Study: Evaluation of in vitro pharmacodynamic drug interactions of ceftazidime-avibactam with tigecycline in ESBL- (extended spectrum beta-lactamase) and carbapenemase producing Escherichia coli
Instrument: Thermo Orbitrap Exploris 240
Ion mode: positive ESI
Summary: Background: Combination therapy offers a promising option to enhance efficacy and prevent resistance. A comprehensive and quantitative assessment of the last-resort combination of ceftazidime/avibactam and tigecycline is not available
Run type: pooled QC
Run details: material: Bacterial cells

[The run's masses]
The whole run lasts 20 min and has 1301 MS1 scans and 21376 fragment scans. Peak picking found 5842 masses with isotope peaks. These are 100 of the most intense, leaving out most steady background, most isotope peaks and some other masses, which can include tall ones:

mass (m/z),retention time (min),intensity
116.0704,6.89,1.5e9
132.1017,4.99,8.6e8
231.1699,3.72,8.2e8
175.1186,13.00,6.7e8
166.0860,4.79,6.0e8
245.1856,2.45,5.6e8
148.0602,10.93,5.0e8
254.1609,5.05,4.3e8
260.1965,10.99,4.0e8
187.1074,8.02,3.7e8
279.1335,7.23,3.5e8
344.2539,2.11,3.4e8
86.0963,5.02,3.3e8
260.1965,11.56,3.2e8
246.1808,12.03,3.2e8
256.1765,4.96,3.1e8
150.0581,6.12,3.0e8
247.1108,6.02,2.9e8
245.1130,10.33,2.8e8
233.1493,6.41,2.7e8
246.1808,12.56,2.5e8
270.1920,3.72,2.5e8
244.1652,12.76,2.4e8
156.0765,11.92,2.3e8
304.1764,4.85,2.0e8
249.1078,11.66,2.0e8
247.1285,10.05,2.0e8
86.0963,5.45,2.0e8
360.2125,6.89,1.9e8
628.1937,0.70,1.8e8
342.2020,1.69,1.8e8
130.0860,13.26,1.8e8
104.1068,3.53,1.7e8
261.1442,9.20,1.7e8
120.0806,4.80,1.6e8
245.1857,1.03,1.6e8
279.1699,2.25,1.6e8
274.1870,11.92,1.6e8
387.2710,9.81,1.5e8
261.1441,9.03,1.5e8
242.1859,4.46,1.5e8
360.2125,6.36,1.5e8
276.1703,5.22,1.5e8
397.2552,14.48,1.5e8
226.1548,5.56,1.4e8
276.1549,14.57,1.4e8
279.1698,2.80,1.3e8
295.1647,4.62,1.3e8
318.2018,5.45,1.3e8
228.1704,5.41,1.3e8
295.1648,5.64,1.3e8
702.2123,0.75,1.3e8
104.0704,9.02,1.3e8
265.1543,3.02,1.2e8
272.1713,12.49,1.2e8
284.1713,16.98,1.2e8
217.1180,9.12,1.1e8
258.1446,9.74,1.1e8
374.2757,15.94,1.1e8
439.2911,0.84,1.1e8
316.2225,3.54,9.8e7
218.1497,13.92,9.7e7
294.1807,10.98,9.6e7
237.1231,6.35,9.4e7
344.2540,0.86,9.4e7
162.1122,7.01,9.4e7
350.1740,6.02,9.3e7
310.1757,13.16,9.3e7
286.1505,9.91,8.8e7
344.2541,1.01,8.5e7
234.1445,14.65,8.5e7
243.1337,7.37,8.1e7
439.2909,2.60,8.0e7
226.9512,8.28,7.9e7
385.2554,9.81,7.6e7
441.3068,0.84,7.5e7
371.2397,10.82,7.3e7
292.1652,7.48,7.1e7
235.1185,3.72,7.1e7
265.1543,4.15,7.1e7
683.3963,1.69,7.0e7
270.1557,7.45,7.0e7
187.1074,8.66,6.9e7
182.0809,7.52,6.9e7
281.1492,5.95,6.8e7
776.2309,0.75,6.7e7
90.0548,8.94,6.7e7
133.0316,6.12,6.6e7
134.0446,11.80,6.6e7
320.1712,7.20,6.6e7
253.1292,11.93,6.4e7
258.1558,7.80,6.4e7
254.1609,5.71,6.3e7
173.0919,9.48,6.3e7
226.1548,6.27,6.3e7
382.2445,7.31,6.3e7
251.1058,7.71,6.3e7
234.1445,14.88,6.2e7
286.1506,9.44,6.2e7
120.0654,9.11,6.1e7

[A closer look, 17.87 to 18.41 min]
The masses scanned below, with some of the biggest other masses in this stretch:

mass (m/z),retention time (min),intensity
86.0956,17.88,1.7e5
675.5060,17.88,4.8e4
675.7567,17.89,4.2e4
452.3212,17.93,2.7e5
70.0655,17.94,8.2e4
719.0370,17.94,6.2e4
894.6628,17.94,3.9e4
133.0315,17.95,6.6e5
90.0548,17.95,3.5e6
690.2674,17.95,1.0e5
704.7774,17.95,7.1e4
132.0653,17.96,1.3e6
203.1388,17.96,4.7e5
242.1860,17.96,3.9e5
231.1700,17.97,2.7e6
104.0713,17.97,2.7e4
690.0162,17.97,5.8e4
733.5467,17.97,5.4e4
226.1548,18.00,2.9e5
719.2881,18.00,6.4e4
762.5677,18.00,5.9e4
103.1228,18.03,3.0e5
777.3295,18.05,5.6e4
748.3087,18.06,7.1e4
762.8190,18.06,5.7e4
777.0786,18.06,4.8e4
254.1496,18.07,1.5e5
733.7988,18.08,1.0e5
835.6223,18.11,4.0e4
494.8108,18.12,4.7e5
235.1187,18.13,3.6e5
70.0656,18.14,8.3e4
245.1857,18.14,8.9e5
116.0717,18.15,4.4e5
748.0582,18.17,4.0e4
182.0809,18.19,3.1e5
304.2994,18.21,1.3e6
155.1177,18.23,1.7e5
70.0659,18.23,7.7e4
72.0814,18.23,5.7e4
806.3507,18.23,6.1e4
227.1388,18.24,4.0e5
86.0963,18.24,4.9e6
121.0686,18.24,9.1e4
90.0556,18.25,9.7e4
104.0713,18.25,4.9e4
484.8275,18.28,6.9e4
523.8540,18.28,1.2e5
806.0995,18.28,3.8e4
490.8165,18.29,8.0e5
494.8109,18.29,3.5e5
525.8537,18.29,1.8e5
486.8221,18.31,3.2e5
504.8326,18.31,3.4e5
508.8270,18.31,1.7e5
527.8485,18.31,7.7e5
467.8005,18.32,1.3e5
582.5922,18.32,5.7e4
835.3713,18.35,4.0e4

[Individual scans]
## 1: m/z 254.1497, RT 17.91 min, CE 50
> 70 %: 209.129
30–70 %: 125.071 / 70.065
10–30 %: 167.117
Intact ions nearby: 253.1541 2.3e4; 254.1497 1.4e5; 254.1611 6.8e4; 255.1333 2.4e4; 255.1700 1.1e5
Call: Composition C12H20N3O3+; not identified further. Class: Carboxylic acids and derivatives. A better scan would help confirm this.
Peaks: 70.065 = C4H8N+ | 125.071 = C6H9N2O+ | 167.117 = C9H15N2O+ | 209.129 = C11H17N2O2+

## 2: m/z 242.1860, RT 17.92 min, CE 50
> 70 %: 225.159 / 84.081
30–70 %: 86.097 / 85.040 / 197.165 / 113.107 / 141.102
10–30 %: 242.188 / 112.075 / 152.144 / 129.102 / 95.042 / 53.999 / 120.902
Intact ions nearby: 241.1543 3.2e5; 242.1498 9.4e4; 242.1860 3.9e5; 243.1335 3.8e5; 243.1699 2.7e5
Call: Ion C12H24N3O2+, likely [M+H]+ of C12H23N3O2; structure open.
Peaks: 84.081 = C5H10N+ | 85.040 = C3H5N2O+ | 86.097 = C5H12N+ | 112.075 = C6H10NO+ | 113.107 = C6H13N2+ | 129.102 = C6H13N2O+ | 141.102 = C7H13N2O+ | 152.144 = C10H18N+ | 197.165 = C11H21N2O+ | 225.159 = C12H21N2O2+ | 242.188 = C12H24N3O2+ precursor
Structure candidates for C12H23N3O2 [M+H]+, most likely first: 3-(4-aminobutyl)-6-(2-methylpropyl)piperazine-2,5-dione, CC(C)CC1NC(=O)C(CCCCN)NC1=O, p=0.34 | 3-(4-aminobutyl)-6-[(2S)-butan-2-yl]piperazine-2,5-dione, CCC(C)C1NC(=O)C(CCCCN)NC1=O (in silico), p=0.12 | not listed, p=0.54

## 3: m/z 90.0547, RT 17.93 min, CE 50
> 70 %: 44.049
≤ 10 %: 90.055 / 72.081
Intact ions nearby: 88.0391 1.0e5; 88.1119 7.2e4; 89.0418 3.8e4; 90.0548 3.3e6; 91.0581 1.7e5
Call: Tentatively Alanine, CC(N)C(=O)O (C3H7NO2, [M+H]+). Class: Carboxylic acids and derivatives.
Peaks: 44.049 = C2H6N+ | 90.055 = C3H8NO2+ precursor
Structure candidates for C3H7NO2 [M+H]+, most likely first: Alanine, CC(N)C(=O)O, p=0.51 | Sarcosine, CNCC(=O)O, p=0.13 | not listed, p=0.36

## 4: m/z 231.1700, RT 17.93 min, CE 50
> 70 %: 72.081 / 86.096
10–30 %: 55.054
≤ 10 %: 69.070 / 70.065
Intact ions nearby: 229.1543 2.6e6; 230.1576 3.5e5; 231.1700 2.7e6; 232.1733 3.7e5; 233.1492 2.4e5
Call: Tentatively ValylIsoleucine, CCC(C)C(NC(=O)C(N)C(C)C)C(=O)O or a related isomer (C11H22N2O3, [M+H]+). Class: Carboxylic acids and derivatives.
Peaks: 55.054 = C4H7+ | 69.070 = C5H9+ | 72.081 = C4H10N+ | 86.096 = C5H12N+

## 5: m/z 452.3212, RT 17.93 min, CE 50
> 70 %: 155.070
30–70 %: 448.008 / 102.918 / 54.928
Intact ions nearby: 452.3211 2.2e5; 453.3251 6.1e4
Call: Ion formula probably C22H46NO8+. Much of the strong signal is not assigned to this ion.

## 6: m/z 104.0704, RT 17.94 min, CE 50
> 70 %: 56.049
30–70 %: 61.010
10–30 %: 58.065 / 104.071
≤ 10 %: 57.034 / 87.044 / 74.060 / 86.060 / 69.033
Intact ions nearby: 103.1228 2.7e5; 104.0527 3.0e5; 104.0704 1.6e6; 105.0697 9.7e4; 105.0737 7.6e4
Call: Ion C4H10NO2+, likely [M+H]+ of C4H9NO2; structure open.
Peaks: 56.049 = C3H6N+ | 57.034 = C3H5O+ | 58.065 = C3H8N+ | 74.060 = C3H8NO+ | 86.060 = C4H8NO+ | 87.044 = C4H7O2+ | 104.071 = C4H10NO2+ precursor
Structure candidates for C4H9NO2 [M+H]+, most likely first: (3-aminooxetan-3-yl)methanol, NC1(CO)COC1, p=0.11 | not listed, p=0.89

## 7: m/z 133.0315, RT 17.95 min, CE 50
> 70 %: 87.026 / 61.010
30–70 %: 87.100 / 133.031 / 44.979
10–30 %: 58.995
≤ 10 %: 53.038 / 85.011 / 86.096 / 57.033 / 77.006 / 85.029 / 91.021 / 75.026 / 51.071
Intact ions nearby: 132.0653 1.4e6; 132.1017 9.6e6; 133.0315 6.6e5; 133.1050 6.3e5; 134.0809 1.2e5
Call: Ion C5H9O2S+, likely [M+H]+ of C5H8O2S; structure open. The spectrum may be mixed.
Peaks: 44.979 = CHS+ | 53.038 = C4H5+ | 57.033 = C3H5O+ | 58.995 = C2H3S+ | 61.010 = C2H5S+ | 75.026 = C3H7S+ | 77.006 = C2H5OS+ | 85.011 = C4H5S+ | 85.029 = C4H5O2+ | 87.026 = C4H7S+ | 91.021 = C3H7OS+ | 133.031 = C5H9O2S+ precursor
Structure candidates for C5H8O2S [M+H]+, most likely first: 3-methylsulfanyloxolan-2-one, CSC1CCOC1=O, p=0.19 | not listed, p=0.81

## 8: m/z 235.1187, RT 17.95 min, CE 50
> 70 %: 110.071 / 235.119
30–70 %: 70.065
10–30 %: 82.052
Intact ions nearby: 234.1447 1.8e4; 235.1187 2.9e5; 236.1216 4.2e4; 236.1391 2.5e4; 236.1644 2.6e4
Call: Likely Cyclo(his-pro), O=C1C(Cc2cnc[nH]2)N=C(O)C2CCCN12 (C11H14N4O2, [M+H]+). Class: Carboxylic acids and derivatives.
Peaks: 70.065 = C4H8N+ pyrrolinium (proline/pyrrolidine immonium) | 110.071 = C5H8N3+ histidine immonium | 235.119 = C11H15N4O2+ precursor
Structure candidates for C11H14N4O2 [M+H]+, most likely first: Cyclo(his-pro), O=C1C(Cc2cnc[nH]2)N=C(O)C2CCCN12, p=0.85 | not listed, p=0.15

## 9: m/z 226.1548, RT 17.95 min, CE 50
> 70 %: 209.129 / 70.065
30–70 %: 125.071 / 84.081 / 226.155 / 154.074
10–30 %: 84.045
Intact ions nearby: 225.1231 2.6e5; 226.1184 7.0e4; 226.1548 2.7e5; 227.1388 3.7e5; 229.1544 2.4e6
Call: Ion C11H20N3O2+, likely [M+H]+ of C11H19N3O2; structure open. Class: Carboxylic acids and derivatives.
Peaks: 70.065 = C4H8N+ | 84.045 = C4H6NO+ | 84.081 = C5H10N+ | 125.071 = C6H9N2O+ | 154.074 = C7H10N2O2+• | 209.129 = C11H17N2O2+ | 226.155 = C11H20N3O2+ precursor

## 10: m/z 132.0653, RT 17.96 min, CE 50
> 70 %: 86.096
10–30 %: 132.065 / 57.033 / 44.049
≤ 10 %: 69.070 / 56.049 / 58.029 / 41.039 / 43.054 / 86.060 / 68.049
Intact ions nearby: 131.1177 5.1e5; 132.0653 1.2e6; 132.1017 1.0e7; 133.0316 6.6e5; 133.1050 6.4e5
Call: Composition C5H10NO3+; not identified further. Much of the strong signal is not assigned to this ion. The spectrum may be mixed.

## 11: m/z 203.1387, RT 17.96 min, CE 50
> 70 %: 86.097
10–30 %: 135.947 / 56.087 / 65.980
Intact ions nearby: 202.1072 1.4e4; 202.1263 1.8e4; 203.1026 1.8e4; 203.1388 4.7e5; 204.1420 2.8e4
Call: Ion C9H19N2O3+, likely [M+H]+ of C9H18N2O3; structure open. Class: Carboxylic acids and derivatives.
Peaks: 86.097 = C5H12N+
Structure candidates for C9H18N2O3 [M+H]+, most likely first: Leu-ala, CC(C)CC(N)C(=O)NC(C)C(=O)O, p=0.42 | not listed, p=0.58

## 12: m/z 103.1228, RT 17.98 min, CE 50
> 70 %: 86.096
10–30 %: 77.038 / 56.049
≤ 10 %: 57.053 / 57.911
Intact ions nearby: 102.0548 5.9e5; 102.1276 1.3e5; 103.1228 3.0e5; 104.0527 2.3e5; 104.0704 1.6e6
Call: Likely Cadaverine, NCCCCCN (C5H14N2, [M+H]+). Class: Organonitrogen compounds.
Peaks: 56.049 = C3H6N+ | 86.096 = C5H12N+
Structure candidates for C5H14N2 [M+H]+, most likely first: Cadaverine, NCCCCCN, p=0.84 | not listed, p=0.16

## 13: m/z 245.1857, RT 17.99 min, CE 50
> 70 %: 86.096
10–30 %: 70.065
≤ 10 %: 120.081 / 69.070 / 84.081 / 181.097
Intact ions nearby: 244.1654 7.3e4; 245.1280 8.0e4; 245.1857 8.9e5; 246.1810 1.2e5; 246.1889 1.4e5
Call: Tentatively H-Leu-Ile-OH, CCC(C)C(NC(=O)C(N)CC(C)C)C(=O)O or a related isomer (C12H24N2O3, [M+H]+). Class: Carboxylic acids and derivatives.
Peaks: 69.070 = C5H9+ | 70.065 = C4H8N+ | 84.081 = C5H10N+ | 86.096 = C5H12N+ | 120.081 = C8H10N+

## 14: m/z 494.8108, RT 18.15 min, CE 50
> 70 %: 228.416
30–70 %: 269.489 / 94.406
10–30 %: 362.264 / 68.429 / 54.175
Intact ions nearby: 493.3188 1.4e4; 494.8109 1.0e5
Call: Likely inorganic or metal-containing ion. A better scan would help confirm this.

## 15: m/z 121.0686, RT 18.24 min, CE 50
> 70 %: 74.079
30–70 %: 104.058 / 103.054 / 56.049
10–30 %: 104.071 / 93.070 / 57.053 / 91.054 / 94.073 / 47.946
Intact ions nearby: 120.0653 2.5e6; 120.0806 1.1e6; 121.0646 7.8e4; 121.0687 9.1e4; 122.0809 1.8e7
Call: Composition C4H10NO3+; not identified further. The selected precursor is its M+1 isotope peak. The spectrum may be mixed.

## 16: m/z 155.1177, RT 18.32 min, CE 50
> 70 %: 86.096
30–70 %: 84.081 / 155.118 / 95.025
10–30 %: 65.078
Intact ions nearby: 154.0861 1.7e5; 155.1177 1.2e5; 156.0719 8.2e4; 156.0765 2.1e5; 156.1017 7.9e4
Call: Composition C8H15N2O+; not identified further.
Peaks: 84.081 = C5H10N+ | 86.096 = C5H12N+ | 155.118 = C8H15N2O+ precursor

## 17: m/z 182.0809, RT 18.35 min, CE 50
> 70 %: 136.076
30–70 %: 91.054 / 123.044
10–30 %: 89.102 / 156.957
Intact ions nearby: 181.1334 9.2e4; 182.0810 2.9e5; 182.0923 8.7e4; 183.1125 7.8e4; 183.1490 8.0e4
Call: Ion C9H12NO3+, likely [M+H]+ of C9H11NO3; structure open.
Peaks: 91.054 = C7H7+ | 123.044 = C7H7O2+ | 136.076 = C8H10NO+
Structure candidates for C9H11NO3 [M+H]+, most likely first: 3-Hydroxyphenylalanine, NC(Cc1cccc(O)c1)C(=O)O, p=0.37 | Tyrosine, NC(Cc1ccc(O)cc1)C(=O)O, p=0.09 | not listed, p=0.54

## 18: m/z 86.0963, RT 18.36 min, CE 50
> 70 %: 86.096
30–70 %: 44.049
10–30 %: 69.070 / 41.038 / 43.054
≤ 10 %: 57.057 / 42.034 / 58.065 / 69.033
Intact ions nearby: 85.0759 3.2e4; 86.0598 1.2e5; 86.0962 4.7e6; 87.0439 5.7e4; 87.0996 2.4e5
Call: Composition C5H12N+; not identified further. Possibly formed in the source.
Peaks: 41.038 = C3H5+ | 42.034 = C2H4N+ | 43.054 = C3H7+ | 44.049 = C2H6N+ | 58.065 = C3H8N+ | 69.070 = C5H9+ | 86.096 = C5H12N+ precursor

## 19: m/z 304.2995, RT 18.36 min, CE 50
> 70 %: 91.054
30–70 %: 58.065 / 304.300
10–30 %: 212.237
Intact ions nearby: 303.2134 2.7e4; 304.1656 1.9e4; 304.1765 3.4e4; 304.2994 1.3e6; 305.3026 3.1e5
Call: Benzododecinium, CCCCCCCCCCCC[N+](C)(C)Cc1ccccc1 or a close isomer (C21H38N, [M]+). Class: Benzene and substituted derivatives.
Peaks: 58.065 = C3H8N+ | 91.054 = C7H7+ | 212.237 = C14H30N+ | 304.300 = C21H38N+ precursor

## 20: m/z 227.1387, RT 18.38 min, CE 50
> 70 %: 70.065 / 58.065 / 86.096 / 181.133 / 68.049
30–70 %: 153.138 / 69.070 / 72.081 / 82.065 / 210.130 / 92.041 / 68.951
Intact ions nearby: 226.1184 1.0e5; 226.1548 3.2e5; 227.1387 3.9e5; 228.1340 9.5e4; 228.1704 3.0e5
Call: Ion C11H19N2O3+, likely [M+H]+ of C11H18N2O3; structure open.
Peaks: 58.065 = C3H8N+ | 68.049 = C4H6N+ | 69.070 = C5H9+ | 70.065 = C4H8N+ | 72.081 = C4H10N+ | 82.065 = C5H8N+ | 86.096 = C5H12N+ | 153.138 = C9H17N2+ | 181.133 = C10H17N2O+
Structure candidates for C11H18N2O3 [M+H]+, most likely first: cyclo(L-Leu-L-4-Hyp), CC(C)CC1NC(=O)C2CC(O)CN2C1=O, p=0.12 | CC(C)CC1NC(=O)C2C(O)CCN2C1=O, p=0.10 | CCC(C)C1NC(=O)C2C(O)CCN2C1=O, p=0.07 | CCC(C)C1NC(=O)C2CCC(O)N2C1=O, p=0.04 | Staphyloamide A, CCC(C)C1NC(=O)C2(O)CCCN2C1=O, p=0.04 | not listed, p=0.63

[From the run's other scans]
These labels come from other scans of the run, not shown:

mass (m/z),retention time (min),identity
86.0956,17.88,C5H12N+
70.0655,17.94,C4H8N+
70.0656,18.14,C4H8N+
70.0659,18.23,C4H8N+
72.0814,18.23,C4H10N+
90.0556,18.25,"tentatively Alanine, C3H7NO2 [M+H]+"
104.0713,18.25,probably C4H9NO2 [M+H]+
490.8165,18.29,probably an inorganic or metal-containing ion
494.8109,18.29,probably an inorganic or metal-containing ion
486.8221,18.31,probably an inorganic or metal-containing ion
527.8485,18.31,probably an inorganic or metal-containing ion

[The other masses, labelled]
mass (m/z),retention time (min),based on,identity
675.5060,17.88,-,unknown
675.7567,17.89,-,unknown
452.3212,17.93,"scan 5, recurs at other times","tentatively C22H46NO8+ (the spectrum may be mixed) (perhaps background, or a peak's tail)"
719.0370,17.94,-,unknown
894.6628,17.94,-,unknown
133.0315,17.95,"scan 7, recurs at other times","probably C5H8O2S [M+H]+ (the spectrum may be mixed) (perhaps background, or a peak's tail)"
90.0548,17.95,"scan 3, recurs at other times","tentatively Alanine, C3H7NO2 [M+H]+ (perhaps background, or a peak's tail)"
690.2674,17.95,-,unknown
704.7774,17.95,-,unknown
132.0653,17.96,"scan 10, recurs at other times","probably C5H10NO3+ (the spectrum may be mixed) (perhaps background, or a peak's tail)"
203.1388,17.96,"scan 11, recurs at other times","probably C9H18N2O3 [M+H]+ (perhaps background, or a peak's tail)"
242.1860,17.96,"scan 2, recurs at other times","probably C12H23N3O2 [M+H]+ (perhaps background, or a peak's tail)"
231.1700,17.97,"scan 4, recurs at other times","tentatively ValylIsoleucine or an isomer, C11H22N2O3 [M+H]+ (perhaps background, or a peak's tail)"
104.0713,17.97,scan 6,probably C4H9NO2 [M+H]+
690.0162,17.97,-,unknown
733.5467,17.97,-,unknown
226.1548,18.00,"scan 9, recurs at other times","probably C11H19N3O2 [M+H]+ (perhaps background, or a peak's tail)"
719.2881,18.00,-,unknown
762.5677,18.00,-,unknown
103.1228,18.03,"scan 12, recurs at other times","likely Cadaverine, C5H14N2 [M+H]+ (perhaps background, or a peak's tail)"
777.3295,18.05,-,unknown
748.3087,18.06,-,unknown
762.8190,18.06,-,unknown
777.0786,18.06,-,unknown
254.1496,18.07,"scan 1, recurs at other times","probably C12H20N3O3+ (perhaps background, or a peak's tail)"
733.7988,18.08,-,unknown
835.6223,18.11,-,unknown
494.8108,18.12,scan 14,probably an inorganic or metal-containing ion
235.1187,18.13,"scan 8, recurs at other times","likely Cyclo(his-pro), C11H14N4O2 [M+H]+ (perhaps background, or a peak's tail)"
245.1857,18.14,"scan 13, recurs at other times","tentatively H-Leu-Ile-OH or an isomer, C12H24N2O3 [M+H]+ (perhaps background, or a peak's tail)"
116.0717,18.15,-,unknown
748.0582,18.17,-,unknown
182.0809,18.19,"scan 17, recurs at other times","probably C9H11NO3 [M+H]+ (perhaps background, or a peak's tail)"
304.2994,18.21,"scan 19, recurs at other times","Benzododecinium or an isomer, C21H38N [M]+, usually a lab contaminant (perhaps background, or a peak's tail)"
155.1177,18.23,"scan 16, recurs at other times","C8H15N2O+ (perhaps background, or a peak's tail)"
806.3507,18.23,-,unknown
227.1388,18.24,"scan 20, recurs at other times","probably C11H18N2O3 [M+H]+ (perhaps background, or a peak's tail)"
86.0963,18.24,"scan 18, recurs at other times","C5H12N+ (perhaps background, or a peak's tail)"
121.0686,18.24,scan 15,perhaps an isotope peak of C4H10NO3+
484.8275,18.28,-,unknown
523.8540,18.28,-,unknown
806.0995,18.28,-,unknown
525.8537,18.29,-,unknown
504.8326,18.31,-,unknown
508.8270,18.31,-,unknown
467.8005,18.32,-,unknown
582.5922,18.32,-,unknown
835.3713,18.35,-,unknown